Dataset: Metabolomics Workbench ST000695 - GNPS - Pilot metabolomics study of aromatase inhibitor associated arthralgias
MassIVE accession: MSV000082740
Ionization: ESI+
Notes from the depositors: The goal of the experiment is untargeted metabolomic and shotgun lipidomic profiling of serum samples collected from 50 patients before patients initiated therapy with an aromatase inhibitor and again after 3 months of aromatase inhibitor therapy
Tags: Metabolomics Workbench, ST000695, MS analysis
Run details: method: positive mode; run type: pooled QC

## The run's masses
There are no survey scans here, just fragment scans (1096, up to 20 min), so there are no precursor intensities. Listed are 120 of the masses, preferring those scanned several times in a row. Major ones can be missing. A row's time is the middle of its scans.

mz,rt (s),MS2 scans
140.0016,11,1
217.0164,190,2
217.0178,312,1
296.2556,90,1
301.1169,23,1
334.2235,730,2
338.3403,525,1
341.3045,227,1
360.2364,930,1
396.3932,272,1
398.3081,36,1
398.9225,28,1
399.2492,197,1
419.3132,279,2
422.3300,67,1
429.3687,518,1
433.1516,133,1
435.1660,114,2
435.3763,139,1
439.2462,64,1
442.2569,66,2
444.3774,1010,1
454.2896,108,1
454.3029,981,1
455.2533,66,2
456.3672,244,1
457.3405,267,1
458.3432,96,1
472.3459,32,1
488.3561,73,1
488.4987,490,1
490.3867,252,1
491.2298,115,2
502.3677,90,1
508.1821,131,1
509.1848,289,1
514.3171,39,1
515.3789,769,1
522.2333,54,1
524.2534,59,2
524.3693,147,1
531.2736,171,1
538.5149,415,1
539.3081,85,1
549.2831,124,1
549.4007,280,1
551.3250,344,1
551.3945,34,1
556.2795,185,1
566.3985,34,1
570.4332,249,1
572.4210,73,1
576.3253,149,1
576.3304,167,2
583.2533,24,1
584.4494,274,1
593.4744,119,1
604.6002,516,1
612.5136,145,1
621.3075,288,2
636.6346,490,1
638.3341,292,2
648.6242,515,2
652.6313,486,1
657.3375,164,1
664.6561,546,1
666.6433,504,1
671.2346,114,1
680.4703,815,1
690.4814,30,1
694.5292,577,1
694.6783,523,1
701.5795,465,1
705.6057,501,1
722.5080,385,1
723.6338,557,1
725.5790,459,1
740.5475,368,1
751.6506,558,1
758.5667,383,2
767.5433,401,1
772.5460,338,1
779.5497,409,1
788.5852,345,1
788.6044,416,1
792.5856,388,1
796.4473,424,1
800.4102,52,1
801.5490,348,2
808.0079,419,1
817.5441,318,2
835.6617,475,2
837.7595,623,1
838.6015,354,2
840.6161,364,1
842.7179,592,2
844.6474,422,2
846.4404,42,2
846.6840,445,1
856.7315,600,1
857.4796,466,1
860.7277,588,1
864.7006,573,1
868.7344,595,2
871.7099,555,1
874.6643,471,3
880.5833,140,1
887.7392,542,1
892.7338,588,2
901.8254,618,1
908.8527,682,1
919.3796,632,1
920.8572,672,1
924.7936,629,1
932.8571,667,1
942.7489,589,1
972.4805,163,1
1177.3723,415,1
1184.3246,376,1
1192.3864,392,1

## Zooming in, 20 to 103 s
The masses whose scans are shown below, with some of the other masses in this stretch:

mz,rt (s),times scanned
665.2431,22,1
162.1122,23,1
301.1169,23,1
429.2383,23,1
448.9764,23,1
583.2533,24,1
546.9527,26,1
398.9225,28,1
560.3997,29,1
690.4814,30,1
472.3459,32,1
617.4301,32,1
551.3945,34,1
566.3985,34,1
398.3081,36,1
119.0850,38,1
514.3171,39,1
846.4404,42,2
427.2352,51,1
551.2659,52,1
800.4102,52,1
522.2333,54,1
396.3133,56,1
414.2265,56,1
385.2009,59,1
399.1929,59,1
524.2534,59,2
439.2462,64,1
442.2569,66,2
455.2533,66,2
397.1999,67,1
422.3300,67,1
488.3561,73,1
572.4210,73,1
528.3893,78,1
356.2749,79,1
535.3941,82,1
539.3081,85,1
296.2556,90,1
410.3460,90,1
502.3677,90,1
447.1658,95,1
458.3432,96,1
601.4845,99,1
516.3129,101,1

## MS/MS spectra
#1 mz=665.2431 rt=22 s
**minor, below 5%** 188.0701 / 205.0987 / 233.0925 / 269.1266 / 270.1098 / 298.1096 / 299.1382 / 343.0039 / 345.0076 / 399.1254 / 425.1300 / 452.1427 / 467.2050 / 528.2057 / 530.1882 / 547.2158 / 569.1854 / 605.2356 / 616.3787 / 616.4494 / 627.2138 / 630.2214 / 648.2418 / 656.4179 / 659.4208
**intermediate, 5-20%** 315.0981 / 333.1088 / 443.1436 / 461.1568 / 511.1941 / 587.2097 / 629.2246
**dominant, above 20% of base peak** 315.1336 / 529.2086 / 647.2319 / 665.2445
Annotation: Precursor loses 2 H2O to 629.2246. Ranked ion formulas (unconfirmed): C36H38N2NaO9+ 0.25.

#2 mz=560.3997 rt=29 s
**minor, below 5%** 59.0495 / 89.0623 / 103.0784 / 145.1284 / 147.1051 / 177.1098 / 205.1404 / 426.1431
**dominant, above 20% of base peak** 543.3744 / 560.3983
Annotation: Precursor loses NH3 to 543.3744. Low-mass fragments fit 59.0495 C3H7O+.

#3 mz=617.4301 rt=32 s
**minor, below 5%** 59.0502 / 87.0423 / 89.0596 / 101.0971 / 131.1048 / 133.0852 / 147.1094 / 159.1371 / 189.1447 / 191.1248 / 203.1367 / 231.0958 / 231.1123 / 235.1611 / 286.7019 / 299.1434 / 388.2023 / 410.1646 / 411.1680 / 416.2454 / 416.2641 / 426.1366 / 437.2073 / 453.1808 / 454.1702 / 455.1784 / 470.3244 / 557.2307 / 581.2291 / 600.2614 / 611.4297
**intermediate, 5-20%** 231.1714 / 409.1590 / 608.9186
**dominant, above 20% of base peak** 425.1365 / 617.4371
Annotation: Low-mass fragments fit 101.0971 C6H13O+, 89.0596 C4H9O2+, 59.0502 C3H7O+.

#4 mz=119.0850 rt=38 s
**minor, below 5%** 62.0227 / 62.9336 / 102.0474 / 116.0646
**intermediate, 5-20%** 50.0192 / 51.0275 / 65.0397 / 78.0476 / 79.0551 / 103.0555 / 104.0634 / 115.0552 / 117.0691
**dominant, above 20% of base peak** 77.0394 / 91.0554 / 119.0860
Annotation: Composition C9H11+; not identified further. (p = 1.00). Likely class: Benzene and substituted derivatives.
Peak assignments: 119.0860: C9H11+ (precursor); 91.0554: C7H7+ loss of C2H4; 79.0551: C6H7+ loss of C3H4; 78.0476: C6H6+•; 77.0394: C6H5+ loss of C3H6; 65.0397: C5H5+ loss of C4H6

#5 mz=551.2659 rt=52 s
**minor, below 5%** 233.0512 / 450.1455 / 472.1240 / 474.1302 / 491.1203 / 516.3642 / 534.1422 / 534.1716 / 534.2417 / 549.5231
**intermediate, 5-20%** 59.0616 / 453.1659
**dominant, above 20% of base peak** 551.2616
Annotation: Precursor loses NH3 to 534.2417. Low-mass fragments fit 59.0616 C2H7N2+.

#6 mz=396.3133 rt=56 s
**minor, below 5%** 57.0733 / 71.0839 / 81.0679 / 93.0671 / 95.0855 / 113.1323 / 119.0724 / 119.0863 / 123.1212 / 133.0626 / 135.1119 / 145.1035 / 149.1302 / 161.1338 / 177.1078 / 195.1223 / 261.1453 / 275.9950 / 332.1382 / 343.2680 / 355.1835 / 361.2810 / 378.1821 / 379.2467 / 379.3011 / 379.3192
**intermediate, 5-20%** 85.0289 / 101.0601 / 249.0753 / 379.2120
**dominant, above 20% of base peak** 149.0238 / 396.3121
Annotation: Low-mass fragments fit 119.0863 C9H11+, 95.0855 C7H11+, 85.0289 C4H5O2+.

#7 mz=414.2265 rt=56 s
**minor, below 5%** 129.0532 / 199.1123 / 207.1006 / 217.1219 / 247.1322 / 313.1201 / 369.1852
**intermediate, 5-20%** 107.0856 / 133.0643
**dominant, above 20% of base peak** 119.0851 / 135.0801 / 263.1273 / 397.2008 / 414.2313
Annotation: Composition C24H32NO5+; not identified further. (p = 0.99).
Peak assignments: 414.2313: C24H32NO5+ (precursor); 397.2008: C24H29O5+ loss of NH3; 263.1273: C15H19O4+; 247.1322: C15H19O3+; 207.1006: C12H15O3+; 135.0801: C9H11O+; 133.0643: C9H9O+; 119.0851: C9H11+; 107.0856: C8H11+

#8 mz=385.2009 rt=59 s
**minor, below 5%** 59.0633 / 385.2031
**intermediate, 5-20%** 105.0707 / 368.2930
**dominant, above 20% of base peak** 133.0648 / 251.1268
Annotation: Ion C23H29O5+, likely [M+H]+ of C23H28O5; structure open. (p = 0.85).
Peak assignments: 385.2031: C23H29O5+ (precursor); 251.1268: C14H19O4+; 133.0648: C9H9O+; 105.0707: C8H9+

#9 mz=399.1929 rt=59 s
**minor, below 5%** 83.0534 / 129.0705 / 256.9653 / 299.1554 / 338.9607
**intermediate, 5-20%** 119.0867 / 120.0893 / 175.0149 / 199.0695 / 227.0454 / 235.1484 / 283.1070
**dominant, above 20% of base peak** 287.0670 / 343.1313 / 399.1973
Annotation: Precursor loses C4H8 to 343.1313. Low-mass fragments fit 119.0867 C9H11+.

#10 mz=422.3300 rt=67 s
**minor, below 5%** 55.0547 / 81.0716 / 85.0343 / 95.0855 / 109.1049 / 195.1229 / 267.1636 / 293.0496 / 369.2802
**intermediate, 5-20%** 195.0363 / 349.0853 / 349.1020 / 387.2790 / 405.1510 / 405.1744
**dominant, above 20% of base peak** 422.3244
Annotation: Low-mass fragments fit 95.0855 C7H11+, 55.0547 C4H7+.

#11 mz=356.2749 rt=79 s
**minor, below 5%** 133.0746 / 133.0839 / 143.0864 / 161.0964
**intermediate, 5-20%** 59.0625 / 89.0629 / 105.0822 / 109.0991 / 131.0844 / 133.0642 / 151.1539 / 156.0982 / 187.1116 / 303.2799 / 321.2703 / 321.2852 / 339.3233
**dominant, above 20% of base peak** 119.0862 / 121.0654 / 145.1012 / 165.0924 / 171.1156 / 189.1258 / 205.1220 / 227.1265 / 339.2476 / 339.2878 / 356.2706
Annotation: Tentative composition C20H38NO4+. This scan alone may not settle the call.

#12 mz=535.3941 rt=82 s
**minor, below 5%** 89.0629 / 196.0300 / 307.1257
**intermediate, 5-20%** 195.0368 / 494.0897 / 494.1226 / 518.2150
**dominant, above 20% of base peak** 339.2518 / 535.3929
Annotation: Composition C30H56NaO6+; not identified further. Another ion of the same compound would help confirm this.

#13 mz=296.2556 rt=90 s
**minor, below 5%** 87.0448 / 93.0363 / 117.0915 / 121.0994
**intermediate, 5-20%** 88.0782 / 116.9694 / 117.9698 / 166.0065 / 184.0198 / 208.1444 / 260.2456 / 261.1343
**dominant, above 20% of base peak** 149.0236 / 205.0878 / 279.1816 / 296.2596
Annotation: Tentative composition C18H34NO2+. This scan alone may not settle the call. Some main peaks are unassigned, so the spectrum may be mixed.

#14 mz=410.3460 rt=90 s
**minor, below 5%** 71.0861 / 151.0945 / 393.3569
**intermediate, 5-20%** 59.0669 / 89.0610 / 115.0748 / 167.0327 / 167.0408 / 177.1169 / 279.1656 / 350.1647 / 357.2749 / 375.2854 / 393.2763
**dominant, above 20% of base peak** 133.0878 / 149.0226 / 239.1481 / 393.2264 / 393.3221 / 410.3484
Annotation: Composition C21H48NO6+; not identified further. (p = 0.99). Likely class: Organooxygen compounds.
Peak assignments: 410.3484: C21H48NO6+ (precursor); 393.3221: C21H45O6+ loss of NH3; 239.1481: C10H23O6+; 115.0748: C6H11O2+

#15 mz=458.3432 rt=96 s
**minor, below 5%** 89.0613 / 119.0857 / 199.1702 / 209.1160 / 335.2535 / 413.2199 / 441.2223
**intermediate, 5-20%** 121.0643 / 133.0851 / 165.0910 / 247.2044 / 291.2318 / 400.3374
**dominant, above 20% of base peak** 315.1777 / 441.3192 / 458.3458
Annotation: Ion C25H48NO6+, likely [M+NH4]+ of C25H44O6; structure open. (p = 0.98). Likely class: Benzene and substituted derivatives.
Peak assignments: 458.3458: C25H48NO6+ (precursor); 441.3192: C25H45O6+ loss of NH3; 247.2044: C17H27O+; 209.1160: C12H17O3+; 199.1702: C12H23O2+; 165.0910: C10H13O2+; 121.0643: C8H9O+
Chance of each structure for C25H44O6 [M+NH4]+: CCCCCCC(C)(C)c1ccc(OCCOCCOCCOCCOCCO)cc1, p=50%; CCCCCCCCCc1ccc(OCCOCCOCCOCCOCCO)cc1, p=6%; CCC(C)CCC(CC)c1ccc(OCCOCCOCCOCCOCCO)cc1, p=4%; CCCCCC(C)(CC)c1ccc(OCCOCCOCCOCCOCCO)cc1, p=4%; other, p=36%

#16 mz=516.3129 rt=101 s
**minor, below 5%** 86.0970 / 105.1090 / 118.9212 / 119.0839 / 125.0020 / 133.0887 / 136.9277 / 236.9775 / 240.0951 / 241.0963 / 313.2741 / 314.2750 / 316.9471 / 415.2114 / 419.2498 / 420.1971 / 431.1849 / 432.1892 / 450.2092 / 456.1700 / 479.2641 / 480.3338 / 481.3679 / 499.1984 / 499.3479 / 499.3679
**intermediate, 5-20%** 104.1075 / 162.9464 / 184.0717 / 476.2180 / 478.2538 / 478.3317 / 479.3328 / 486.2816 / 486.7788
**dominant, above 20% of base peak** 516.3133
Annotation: Low-mass fragments fit 104.1075 C5H14NO+, 86.0970 C5H12N+. Often a marker: 104.1075 (choline); isomers are possible.

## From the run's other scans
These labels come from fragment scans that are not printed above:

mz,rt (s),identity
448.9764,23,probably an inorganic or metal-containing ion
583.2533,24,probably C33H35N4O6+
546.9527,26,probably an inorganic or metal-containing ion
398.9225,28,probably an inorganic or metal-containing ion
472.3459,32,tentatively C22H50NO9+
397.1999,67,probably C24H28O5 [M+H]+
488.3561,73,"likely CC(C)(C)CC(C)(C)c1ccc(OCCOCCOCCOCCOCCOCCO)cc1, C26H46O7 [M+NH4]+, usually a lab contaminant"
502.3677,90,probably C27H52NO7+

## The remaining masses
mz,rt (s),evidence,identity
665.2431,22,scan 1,unassigned
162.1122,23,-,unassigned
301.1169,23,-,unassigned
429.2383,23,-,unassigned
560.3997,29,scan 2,unassigned
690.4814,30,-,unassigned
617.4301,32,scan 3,unassigned
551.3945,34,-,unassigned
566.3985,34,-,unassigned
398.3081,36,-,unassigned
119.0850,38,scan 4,C9H11+
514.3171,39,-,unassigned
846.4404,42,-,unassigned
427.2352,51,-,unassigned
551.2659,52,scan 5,unassigned
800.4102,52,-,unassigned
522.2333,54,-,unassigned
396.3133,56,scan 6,unassigned
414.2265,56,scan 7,C24H32NO5+
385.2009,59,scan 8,probably C23H28O5 [M+H]+
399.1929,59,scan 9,unassigned
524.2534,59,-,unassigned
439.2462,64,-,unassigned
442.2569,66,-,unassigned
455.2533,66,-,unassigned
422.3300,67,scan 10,unassigned
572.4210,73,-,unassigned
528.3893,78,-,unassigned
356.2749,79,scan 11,"tentatively C20H38NO4+, in a PEG-type series, so probably a contaminant"
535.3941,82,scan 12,probably C30H56NaO6+
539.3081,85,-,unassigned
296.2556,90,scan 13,tentatively C18H34NO2+ (the spectrum may be mixed)
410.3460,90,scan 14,C21H48NO6+
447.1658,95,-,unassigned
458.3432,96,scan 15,probably C25H44O6 [M+NH4]+
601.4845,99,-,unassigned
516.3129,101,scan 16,unassigned